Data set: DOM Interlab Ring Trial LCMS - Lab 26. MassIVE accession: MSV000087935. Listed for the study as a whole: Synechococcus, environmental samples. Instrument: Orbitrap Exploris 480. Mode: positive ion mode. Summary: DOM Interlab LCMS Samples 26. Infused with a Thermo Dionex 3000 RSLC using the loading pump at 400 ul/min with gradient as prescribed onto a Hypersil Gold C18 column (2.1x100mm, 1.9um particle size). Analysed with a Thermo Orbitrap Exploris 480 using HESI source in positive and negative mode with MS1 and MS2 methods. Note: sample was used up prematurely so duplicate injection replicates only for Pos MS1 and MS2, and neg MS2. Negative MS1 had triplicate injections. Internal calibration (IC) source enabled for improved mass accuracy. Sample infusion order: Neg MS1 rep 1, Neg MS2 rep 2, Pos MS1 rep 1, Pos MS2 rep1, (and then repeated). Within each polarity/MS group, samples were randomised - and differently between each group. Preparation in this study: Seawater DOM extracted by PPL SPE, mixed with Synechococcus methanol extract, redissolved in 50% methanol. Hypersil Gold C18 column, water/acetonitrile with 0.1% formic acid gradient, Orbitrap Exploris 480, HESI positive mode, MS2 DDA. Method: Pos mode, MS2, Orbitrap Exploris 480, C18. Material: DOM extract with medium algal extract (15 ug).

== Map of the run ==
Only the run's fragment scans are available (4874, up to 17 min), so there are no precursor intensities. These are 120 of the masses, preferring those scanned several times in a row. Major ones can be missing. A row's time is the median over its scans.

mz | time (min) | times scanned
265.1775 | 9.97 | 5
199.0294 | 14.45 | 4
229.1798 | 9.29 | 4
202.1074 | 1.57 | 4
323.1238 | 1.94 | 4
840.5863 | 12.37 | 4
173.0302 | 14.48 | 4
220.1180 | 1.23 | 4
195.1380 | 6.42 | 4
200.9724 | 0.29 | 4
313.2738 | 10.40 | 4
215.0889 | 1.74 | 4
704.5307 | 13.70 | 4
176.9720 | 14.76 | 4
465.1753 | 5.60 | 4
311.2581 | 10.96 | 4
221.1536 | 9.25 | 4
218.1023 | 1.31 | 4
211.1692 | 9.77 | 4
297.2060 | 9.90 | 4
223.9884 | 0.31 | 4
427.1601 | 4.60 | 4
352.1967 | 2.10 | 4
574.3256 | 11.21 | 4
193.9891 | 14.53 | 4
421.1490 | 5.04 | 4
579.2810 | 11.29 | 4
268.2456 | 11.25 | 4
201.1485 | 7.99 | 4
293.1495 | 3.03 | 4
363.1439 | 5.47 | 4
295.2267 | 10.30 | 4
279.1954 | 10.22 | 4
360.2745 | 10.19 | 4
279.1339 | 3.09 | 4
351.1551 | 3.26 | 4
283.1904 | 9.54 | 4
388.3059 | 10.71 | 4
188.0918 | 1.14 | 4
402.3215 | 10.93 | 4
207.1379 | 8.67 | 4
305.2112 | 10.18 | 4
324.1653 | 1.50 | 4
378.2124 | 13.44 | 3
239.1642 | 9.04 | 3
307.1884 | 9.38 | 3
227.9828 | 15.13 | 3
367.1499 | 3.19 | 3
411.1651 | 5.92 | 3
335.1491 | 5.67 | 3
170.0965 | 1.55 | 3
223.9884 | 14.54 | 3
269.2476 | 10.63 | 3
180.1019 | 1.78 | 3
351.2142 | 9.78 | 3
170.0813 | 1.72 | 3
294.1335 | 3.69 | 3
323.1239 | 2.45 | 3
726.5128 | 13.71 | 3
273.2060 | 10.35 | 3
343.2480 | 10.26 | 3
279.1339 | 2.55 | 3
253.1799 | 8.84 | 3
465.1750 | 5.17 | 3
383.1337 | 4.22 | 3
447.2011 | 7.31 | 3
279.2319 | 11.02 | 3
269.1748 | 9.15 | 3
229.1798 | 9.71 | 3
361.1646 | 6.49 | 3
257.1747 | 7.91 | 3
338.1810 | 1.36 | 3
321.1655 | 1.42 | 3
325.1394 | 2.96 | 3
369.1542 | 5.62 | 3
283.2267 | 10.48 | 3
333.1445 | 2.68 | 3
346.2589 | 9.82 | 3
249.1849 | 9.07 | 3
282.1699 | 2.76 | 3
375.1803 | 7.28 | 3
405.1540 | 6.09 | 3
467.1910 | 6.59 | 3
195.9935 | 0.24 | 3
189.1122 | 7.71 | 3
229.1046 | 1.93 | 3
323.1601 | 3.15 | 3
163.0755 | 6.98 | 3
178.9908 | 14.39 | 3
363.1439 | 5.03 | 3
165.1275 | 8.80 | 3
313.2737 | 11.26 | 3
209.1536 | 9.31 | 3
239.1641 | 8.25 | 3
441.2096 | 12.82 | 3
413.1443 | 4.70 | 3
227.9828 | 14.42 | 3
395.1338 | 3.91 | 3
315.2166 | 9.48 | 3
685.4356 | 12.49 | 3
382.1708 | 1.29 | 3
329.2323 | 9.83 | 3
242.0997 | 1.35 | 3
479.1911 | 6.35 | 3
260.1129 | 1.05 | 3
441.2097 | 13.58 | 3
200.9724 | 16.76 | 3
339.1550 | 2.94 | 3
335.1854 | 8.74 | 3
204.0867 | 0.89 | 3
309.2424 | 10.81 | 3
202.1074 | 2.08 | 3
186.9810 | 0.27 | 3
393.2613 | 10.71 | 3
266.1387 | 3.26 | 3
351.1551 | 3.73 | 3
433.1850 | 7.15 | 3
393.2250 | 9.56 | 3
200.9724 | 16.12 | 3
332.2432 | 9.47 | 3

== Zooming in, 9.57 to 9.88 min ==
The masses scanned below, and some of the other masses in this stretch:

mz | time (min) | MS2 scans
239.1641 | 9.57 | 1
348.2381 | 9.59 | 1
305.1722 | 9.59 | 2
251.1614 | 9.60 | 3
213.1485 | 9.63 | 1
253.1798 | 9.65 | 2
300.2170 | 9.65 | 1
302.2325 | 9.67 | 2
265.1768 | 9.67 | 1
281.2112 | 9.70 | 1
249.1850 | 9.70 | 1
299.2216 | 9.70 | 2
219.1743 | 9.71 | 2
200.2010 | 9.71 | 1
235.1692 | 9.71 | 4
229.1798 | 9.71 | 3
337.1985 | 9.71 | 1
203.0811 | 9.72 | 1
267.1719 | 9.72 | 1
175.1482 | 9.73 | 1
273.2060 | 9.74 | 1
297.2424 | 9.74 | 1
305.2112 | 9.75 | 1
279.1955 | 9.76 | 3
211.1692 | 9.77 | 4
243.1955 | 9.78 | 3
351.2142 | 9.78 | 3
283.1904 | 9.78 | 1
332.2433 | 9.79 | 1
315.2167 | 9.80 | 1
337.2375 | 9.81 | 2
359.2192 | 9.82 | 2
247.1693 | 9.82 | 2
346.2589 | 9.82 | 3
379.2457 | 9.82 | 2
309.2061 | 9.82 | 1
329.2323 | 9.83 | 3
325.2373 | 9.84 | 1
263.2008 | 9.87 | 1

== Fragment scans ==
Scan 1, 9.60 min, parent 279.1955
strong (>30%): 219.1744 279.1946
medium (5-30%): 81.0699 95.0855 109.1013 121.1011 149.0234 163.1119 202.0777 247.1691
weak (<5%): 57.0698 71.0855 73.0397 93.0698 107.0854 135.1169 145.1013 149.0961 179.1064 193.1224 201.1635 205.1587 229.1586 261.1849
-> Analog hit: Canangalia H | COC(=O)C=C(C)CCC1C(C)(O)CCC(O)C1(C)C | [M+H-2H2O]+ | delta +30.0106 | +CH2O. That gives C17H27O3+. Treat the relationship as a lead only.
Peak formulas, by exact mass: 279.1946 precursor | 247.1691 C16H23O2+ loss of CH4O | 229.1586 C16H21O+ | 219.1744 C15H23O+ loss of C2H4O2 | 205.1587 C14H21O+ loss of C3H6O2 | 193.1224 C12H17O2+ loss of C5H10O | 179.1064 C11H15O2+ | 163.1119 C11H15O+ | 149.0961 C10H13O+ | 145.1013 C11H13+ | 135.1169 C10H15+ | 121.1011 C9H13+ | 109.1013 C8H13+ | 107.0854 C8H11+ | 95.0855 C7H11+ | 93.0698 C7H9+ | 81.0699 C6H9+ | 57.0698 C4H9+

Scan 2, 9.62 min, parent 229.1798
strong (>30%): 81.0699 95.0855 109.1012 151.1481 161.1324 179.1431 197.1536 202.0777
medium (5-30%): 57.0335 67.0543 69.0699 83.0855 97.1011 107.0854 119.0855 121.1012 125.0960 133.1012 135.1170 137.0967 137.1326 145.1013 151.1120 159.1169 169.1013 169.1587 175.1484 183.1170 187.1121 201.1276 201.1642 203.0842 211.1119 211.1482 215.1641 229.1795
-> Ion C13H25O3+, likely [M+H]+ of C13H24O3; structure open.
Peak formulas, by exact mass: 229.1795 precursor | 215.1641 C12H23O3+ loss of CH2 | 197.1536 C12H21O2+ loss of CH4O | 179.1431 C12H19O+ | 175.1484 C13H19+ loss of 3 H2O | 169.1587 C11H21O+ loss of C2H4O2 | 161.1324 C12H17+ | 159.1169 C12H15+ | 151.1481 C11H19+ loss of C2H6O3 | 151.1120 C10H15O+ | 145.1013 C11H13+ | 137.1326 C10H17+ loss of C3H8O3 | 135.1170 C10H15+ | 133.1012 C10H13+ | 125.0960 C8H13O+ | 121.1012 C9H13+ | 119.0855 C9H11+ | 109.1012 C8H13+ | 107.0854 C8H11+ | 97.1011 C7H13+ | 95.0855 C7H11+ | 83.0855 C6H11+ | 81.0699 C6H9+ | 69.0699 C5H9+ | 67.0543 C5H7+ | 57.0335 C3H5O+

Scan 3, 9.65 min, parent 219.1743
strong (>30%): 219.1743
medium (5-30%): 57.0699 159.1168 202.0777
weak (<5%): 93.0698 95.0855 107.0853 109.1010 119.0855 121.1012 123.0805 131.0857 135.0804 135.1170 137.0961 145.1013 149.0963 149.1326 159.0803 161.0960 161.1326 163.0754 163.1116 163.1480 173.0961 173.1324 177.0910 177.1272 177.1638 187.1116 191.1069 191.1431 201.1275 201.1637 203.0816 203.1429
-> Ion formula C15H23O+; adduct and structure open.
Peak formulas, by exact mass: 219.1743 precursor | 203.1429 C14H19O+ loss of CH4 | 201.1637 C15H21+ loss of H2O | 191.1431 C13H19O+ loss of C2H4 | 177.1638 C13H21+ loss of C2H2O | 177.1272 C12H17O+ loss of C3H6 | 173.1324 C13H17+ loss of C2H6O | 163.1480 C12H19+ loss of C3H4O | 163.1116 C11H15O+ loss of C4H8 | 161.1326 C12H17+ loss of C3H6O | 161.0960 C11H13O+ loss of C4H10 | 159.1168 C12H15+ loss of C3H8O | 149.1326 C11H17+ loss of C4H6O | 149.0963 C10H13O+ loss of C5H10 | 145.1013 C11H13+ loss of C4H10O | 137.0961 C9H13O+ loss of C6H10 | 135.1170 C10H15+ loss of C5H8O | 135.0804 C9H11O+ loss of C6H12 | 131.0857 C10H11+ loss of C5H12O | 123.0805 C8H11O+ loss of C7H12 | 121.1012 C9H13+ loss of C6H10O | 119.0855 C9H11+ | 109.1010 C8H13+ | 107.0853 C8H11+ | 95.0855 C7H11+ | 93.0698 C7H9+ | 57.0699 C4H9+

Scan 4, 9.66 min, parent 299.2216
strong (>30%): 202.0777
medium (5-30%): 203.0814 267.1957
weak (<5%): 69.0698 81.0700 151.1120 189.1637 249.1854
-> Ion formula C17H31O4+; adduct and structure open. This scan alone may not settle the call.

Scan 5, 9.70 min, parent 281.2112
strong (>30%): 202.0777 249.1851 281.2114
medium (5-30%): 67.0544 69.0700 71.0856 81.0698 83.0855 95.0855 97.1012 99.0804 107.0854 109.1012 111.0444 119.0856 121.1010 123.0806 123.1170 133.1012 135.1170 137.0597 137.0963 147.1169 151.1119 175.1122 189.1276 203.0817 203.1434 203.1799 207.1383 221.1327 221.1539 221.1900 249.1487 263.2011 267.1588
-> Ion C17H29O3+, likely [M+H]+ of C17H28O3; structure open.

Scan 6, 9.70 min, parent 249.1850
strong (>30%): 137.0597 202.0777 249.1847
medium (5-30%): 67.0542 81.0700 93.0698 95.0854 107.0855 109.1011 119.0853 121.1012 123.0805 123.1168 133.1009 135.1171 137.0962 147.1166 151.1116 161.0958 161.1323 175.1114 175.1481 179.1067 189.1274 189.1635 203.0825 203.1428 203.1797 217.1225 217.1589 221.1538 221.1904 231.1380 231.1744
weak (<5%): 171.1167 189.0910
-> Ion formula C16H25O2+; adduct and structure open.
Peak formulas, by exact mass: 249.1847 precursor | 231.1744 C16H23O+ loss of H2O | 221.1904 C15H25O+ loss of CO | 221.1538 C14H21O2+ loss of C2H4 | 217.1589 C15H21O+ loss of CH4O | 203.1797 C15H23+ loss of CH2O2 | 203.1428 C14H19O+ loss of C2H6O | 189.1635 C14H21+ loss of C2H4O2 | 189.1274 C13H17O+ loss of C3H8O | 179.1067 C11H15O2+ loss of C5H10 | 175.1481 C13H19+ loss of C3H6O2 | 175.1114 C12H15O+ loss of C4H10O | 171.1167 C13H15+ | 161.1323 C12H17+ loss of C4H8O2 | 161.0958 C11H13O+ loss of C5H12O | 151.1116 C10H15O+ loss of C6H10O | 147.1166 C11H15+ | 137.0962 C9H13O+ | 137.0597 C8H9O2+ | 135.1171 C10H15+ | 133.1009 C10H13+ | 123.1168 C9H15+ | 123.0805 C8H11O+ | 121.1012 C9H13+ | 119.0853 C9H11+ | 109.1011 C8H13+ | 107.0855 C8H11+ | 95.0854 C7H11+ | 93.0698 C7H9+ | 81.0700 C6H9+ | 67.0542 C5H7+

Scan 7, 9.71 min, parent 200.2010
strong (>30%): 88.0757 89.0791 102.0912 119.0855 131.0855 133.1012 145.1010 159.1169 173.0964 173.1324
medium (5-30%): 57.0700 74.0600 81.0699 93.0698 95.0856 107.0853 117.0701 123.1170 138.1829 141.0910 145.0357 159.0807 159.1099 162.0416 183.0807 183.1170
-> Ion C12H26NO+, likely [M+H]+ of C12H25NO; structure open. Much of the strong signal is not assigned to this ion.

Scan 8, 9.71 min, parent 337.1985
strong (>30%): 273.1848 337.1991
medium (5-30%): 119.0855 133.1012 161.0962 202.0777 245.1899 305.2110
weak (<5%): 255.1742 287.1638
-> Best ion formula, uncertain: C17H30NaO5+. Another ion of the same compound would help confirm this.

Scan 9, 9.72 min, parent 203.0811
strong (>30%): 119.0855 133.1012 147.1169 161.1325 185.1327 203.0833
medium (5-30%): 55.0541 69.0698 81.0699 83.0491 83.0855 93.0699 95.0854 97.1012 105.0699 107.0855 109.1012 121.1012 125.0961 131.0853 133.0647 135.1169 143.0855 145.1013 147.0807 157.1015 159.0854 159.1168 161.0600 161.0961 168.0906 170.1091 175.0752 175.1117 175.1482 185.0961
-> By mass alone: 131.0853 C10H11+, 125.0961 C8H13O+, 119.0855 C9H11+, 107.0855 C8H11+, 105.0699 C8H9+, 95.0854 C7H11+, 93.0699 C7H9+, 83.0491 C5H7O+, 81.0699 C6H9+, 69.0698 C5H9+, 55.0541 C4H7+.

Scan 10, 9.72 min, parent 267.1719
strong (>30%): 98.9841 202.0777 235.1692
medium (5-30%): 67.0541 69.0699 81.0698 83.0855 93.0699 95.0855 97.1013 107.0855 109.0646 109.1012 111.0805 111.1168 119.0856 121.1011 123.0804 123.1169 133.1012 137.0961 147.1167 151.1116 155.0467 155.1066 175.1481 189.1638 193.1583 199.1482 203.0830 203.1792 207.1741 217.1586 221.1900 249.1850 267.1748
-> Ion formula C12H28O4P+; adduct and structure open. This scan alone may not settle the call.

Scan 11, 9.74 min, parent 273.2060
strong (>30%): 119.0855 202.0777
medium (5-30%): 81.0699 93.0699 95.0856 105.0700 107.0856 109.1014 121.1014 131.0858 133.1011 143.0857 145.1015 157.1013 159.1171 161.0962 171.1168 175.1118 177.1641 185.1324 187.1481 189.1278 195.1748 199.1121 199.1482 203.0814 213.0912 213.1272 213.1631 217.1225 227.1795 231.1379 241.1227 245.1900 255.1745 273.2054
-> Ion C15H29O4+, likely [M+H]+ of C15H28O4; structure open.

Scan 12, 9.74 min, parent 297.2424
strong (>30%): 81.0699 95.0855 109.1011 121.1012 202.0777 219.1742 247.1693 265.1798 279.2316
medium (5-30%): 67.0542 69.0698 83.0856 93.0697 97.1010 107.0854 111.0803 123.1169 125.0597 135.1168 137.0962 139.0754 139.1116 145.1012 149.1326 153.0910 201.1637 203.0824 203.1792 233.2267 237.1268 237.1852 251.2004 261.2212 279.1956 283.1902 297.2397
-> Ion C18H33O3+, likely [M+H]+ of C18H32O3; structure open.
Peak formulas, by exact mass: 297.2397 precursor | 279.2316 C18H31O2+ loss of H2O | 261.2212 C18H29O+ loss of 2 H2O | 251.2004 C16H27O2+ loss of C2H6O | 237.1852 C15H25O2+ loss of C3H8O | 233.2267 C17H29+ loss of CH2O2 + H2O | 219.1742 C15H23O+ | 203.1792 C15H23+ | 201.1637 C15H21+ | 153.0910 C9H13O2+ | 149.1326 C11H17+ | 145.1012 C11H13+ | 139.1116 C9H15O+ | 139.0754 C8H11O2+ | 137.0962 C9H13O+ | 135.1168 C10H15+ | 125.0597 C7H9O2+ | 123.1169 C9H15+ | 121.1012 C9H13+ | 111.0803 C7H11O+ | 109.1011 C8H13+ | 107.0854 C8H11+ | 97.1010 C7H13+ | 95.0855 C7H11+ | 93.0697 C7H9+ | 83.0856 C6H11+ | 81.0699 C6H9+ | 69.0698 C5H9+ | 67.0542 C5H7+

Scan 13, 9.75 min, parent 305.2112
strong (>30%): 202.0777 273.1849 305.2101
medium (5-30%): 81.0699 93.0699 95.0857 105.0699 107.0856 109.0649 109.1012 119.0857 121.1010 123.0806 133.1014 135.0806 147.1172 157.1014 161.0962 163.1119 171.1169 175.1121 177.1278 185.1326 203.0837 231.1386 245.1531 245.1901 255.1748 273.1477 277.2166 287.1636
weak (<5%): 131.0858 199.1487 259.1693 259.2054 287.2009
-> Ion formula C19H29O3+; adduct and structure open.
Peak formulas, by exact mass: 305.2101 precursor | 287.2009 C19H27O2+ loss of H2O | 277.2166 C18H29O2+ loss of CO | 273.1849 C18H25O2+ loss of CH4O | 259.2054 C18H27O+ loss of CH2O2 | 259.1693 C17H23O2+ loss of C2H6O | 255.1748 C18H23O+ | 245.1901 C17H25O+ loss of C2H4O2 | 245.1531 C16H21O2+ loss of C3H8O | 231.1386 C15H19O2+ loss of C4H10O | 199.1487 C15H19+ | 185.1326 C14H17+ | 177.1278 C12H17O+ | 175.1121 C12H15O+ | 171.1169 C13H15+ | 163.1119 C11H15O+ | 161.0962 C11H13O+ | 157.1014 C12H13+ | 147.1172 C11H15+ | 135.0806 C9H11O+ | 133.1014 C10H13+ | 131.0858 C10H11+ | 123.0806 C8H11O+ | 121.1010 C9H13+ | 119.0857 C9H11+ | 109.1012 C8H13+ | 109.0649 C7H9O+ | 107.0856 C8H11+ | 105.0699 C8H9+ | 95.0857 C7H11+ | 93.0699 C7H9+ | 81.0699 C6H9+

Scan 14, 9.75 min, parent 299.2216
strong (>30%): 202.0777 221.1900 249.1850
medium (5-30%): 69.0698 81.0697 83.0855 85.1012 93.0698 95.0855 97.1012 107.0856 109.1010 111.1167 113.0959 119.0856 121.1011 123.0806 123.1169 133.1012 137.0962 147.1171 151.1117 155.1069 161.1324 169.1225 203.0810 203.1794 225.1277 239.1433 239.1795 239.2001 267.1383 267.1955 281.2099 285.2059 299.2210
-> Ion C17H31O4+, likely [M+H]+ of C17H30O4; structure open.
Peak formulas, by exact mass: 299.2210 precursor | 285.2059 C16H29O4+ loss of CH2 | 267.1955 C16H27O3+ loss of CH4O | 249.1850 C16H25O2+ | 239.2001 C15H27O2+ loss of C2H4O2 | 221.1900 C15H25O+ loss of C2H6O3 | 203.1794 C15H23+ | 169.1225 C10H17O2+ | 161.1324 C12H17+ | 155.1069 C9H15O2+ | 151.1117 C10H15O+ | 147.1171 C11H15+ | 137.0962 C9H13O+ | 133.1012 C10H13+ | 123.1169 C9H15+ | 123.0806 C8H11O+ | 121.1011 C9H13+ | 119.0856 C9H11+ | 113.0959 C7H13O+ | 111.1167 C8H15+ | 109.1010 C8H13+ | 107.0856 C8H11+ | 97.1012 C7H13+ | 95.0855 C7H11+ | 93.0698 C7H9+ | 85.1012 C6H13+ | 83.0855 C6H11+ | 81.0697 C6H9+ | 69.0698 C5H9+

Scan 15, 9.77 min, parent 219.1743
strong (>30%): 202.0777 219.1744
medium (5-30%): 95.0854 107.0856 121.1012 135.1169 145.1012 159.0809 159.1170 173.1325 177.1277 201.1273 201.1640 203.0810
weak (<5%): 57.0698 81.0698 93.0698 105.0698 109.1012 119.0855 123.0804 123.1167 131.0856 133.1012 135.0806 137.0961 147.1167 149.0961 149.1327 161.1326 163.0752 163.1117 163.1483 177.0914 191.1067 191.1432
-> Ion formula C15H23O+; adduct and structure open.
Peak formulas, by exact mass: 219.1744 precursor | 201.1640 C15H21+ loss of H2O | 191.1432 C13H19O+ loss of C2H4 | 177.1277 C12H17O+ loss of C3H6 | 173.1325 C13H17+ loss of C2H6O | 163.1483 C12H19+ loss of C3H4O | 163.1117 C11H15O+ loss of C4H8 | 161.1326 C12H17+ loss of C3H6O | 159.1170 C12H15+ loss of C3H8O | 149.1327 C11H17+ loss of C4H6O | 149.0961 C10H13O+ loss of C5H10 | 147.1167 C11H15+ loss of C4H8O | 145.1012 C11H13+ loss of C4H10O | 137.0961 C9H13O+ loss of C6H10 | 135.1169 C10H15+ loss of C5H8O | 135.0806 C9H11O+ loss of C6H12 | 133.1012 C10H13+ loss of C5H10O | 131.0856 C10H11+ loss of C5H12O | 123.1167 C9H15+ loss of C6H8O | 123.0804 C8H11O+ loss of C7H12 | 121.1012 C9H13+ loss of C6H10O | 119.0855 C9H11+ | 109.1012 C8H13+ | 107.0856 C8H11+ | 105.0698 C8H9+ | 95.0854 C7H11+ | 93.0698 C7H9+ | 81.0698 C6H9+ | 57.0698 C4H9+

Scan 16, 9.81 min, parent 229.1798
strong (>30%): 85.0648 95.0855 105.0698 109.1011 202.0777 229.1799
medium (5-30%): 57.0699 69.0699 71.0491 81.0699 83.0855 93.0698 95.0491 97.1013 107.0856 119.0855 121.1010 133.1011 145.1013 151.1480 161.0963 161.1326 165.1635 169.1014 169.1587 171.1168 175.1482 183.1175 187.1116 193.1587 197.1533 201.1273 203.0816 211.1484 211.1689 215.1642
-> Ion C13H25O3+, likely [M+H]+ of C13H24O3; structure open.
Peak formulas, by exact mass: 229.1799 precursor | 215.1642 C12H23O3+ loss of CH2 | 211.1689 C13H23O2+ loss of H2O | 197.1533 C12H21O2+ loss of CH4O | 193.1587 C13H21O+ loss of 2 H2O | 175.1482 C13H19+ loss of 3 H2O | 169.1587 C11H21O+ loss of C2H4O2 | 165.1635 C12H21+ loss of CH2O2 + H2O | 161.1326 C12H17+ | 151.1480 C11H19+ loss of C2H6O3 | 145.1013 C11H13+ | 133.1011 C10H13+ | 121.1010 C9H13+ | 119.0855 C9H11+ | 109.1011 C8H13+ | 107.0856 C8H11+ | 105.0698 C8H9+ | 97.1013 C7H13+ | 95.0855 C7H11+ | 95.0491 C6H7O+ | 93.0698 C7H9+ | 85.0648 C5H9O+ | 83.0855 C6H11+ | 81.0699 C6H9+ | 71.0491 C4H7O+ | 69.0699 C5H9+ | 57.0699 C4H9+

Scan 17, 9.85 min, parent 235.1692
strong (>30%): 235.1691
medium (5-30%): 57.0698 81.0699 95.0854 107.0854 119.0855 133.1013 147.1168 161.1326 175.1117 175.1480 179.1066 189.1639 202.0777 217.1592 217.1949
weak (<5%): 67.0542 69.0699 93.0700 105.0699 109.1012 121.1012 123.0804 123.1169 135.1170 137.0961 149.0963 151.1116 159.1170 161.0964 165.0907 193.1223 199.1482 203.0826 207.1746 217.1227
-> Ion formula C15H23O2+; adduct and structure open.
Peak formulas, by exact mass: 235.1691 precursor | 217.1592 C15H21O+ loss of H2O | 207.1746 C14H23O+ loss of CO | 199.1482 C15H19+ loss of 2 H2O | 193.1223 C12H17O2+ loss of C3H6 | 189.1639 C14H21+ loss of CH2O2 | 179.1066 C11H15O2+ loss of C4H8 | 175.1480 C13H19+ loss of C2H4O2 | 175.1117 C12H15O+ loss of C3H8O | 165.0907 C10H13O2+ loss of C5H10 | 161.1326 C12H17+ loss of C3H6O2 | 161.0964 C11H13O+ loss of C4H10O | 159.1170 C12H15+ loss of C3H8O2 | 151.1116 C10H15O+ loss of C5H8O | 149.0963 C10H13O+ loss of C5H10O | 147.1168 C11H15+ loss of C4H8O2 | 137.0961 C9H13O+ loss of C6H10O | 135.1170 C10H15+ | 133.1013 C10H13+ | 123.1169 C9H15+ | 123.0804 C8H11O+ | 121.1012 C9H13+ | 119.0855 C9H11+ | 109.1012 C8H13+ | 107.0854 C8H11+ | 105.0699 C8H9+ | 95.0854 C7H11+ | 93.0700 C7H9+ | 81.0699 C6H9+ | 69.0699 C5H9+ | 67.0542 C5H7+ | 57.0698 C4H9+

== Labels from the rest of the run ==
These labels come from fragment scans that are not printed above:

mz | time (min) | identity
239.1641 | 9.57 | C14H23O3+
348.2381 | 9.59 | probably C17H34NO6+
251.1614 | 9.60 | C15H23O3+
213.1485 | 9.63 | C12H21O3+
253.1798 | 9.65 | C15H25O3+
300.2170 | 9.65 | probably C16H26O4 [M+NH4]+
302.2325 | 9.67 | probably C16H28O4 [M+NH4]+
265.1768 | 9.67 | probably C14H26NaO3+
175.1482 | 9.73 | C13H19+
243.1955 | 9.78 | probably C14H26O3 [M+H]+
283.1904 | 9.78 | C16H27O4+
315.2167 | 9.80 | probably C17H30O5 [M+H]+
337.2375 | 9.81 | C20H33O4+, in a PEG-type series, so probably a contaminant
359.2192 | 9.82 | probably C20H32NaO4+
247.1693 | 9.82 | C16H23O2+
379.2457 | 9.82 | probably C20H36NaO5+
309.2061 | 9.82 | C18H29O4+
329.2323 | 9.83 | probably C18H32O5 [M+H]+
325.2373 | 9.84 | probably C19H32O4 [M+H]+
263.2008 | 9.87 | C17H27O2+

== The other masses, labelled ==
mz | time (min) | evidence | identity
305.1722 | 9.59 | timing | probably [M+Na]+ of the molecule that gives 300.2170 (C16H26O4)
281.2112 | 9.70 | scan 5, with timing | probably [M+H-H2O]+ of the molecule that gives 299.2216 (C17H30O4)
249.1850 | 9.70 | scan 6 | C16H25O2+, in a PEG-type series, so probably a contaminant
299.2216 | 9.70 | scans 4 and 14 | probably C17H30O4 [M+H]+
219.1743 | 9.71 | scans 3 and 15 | C15H23O+
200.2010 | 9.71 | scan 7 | probably C12H25NO [M+H]+ (the spectrum may be mixed)
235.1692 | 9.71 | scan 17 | C15H23O2+
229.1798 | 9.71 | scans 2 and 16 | probably C13H24O3 [M+H]+
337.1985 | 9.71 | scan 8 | tentatively C17H30NaO5+
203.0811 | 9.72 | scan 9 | not assigned
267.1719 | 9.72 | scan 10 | probably C12H28O4P+
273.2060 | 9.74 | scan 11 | probably C15H28O4 [M+H]+
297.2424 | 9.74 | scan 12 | probably C18H32O3 [M+H]+
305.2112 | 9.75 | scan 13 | C19H29O3+
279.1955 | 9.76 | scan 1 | C17H27O3+
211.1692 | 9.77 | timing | probably [M+H-H2O]+ of the molecule that gives 229.1798 (C13H24O3)
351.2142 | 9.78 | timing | probably [M+Na]+ of the molecule that gives 329.2323 (C18H32O5)
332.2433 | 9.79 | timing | probably [M+NH4]+ of the molecule that gives 315.2167 (C17H30O5)
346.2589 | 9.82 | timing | probably [M+NH4]+ of the molecule that gives 329.2323 (C18H32O5)

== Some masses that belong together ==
- At 9.65 min, 2 masses probably come from one molecule, C16H26O4: 300.2170 [M+NH4]+ and 305.1722 [M+Na]+.
- At 9.70 min, 2 masses probably come from one molecule, C17H30O4: 299.2216 [M+H]+ and 281.2112 [M+H-H2O]+.
- At 9.71 min, 2 masses probably come from one molecule, C13H24O3: 229.1798 [M+H]+ and 211.1692 [M+H-H2O]+.
- At 9.80 min, 2 masses probably come from one molecule, C17H30O5: 315.2167 [M+H]+ and 332.2433 [M+NH4]+.
- At 9.83 min, 3 masses probably come from one molecule, C18H32O5: 329.2323 [M+H]+, 351.2142 [M+Na]+ and 346.2589 [M+NH4]+.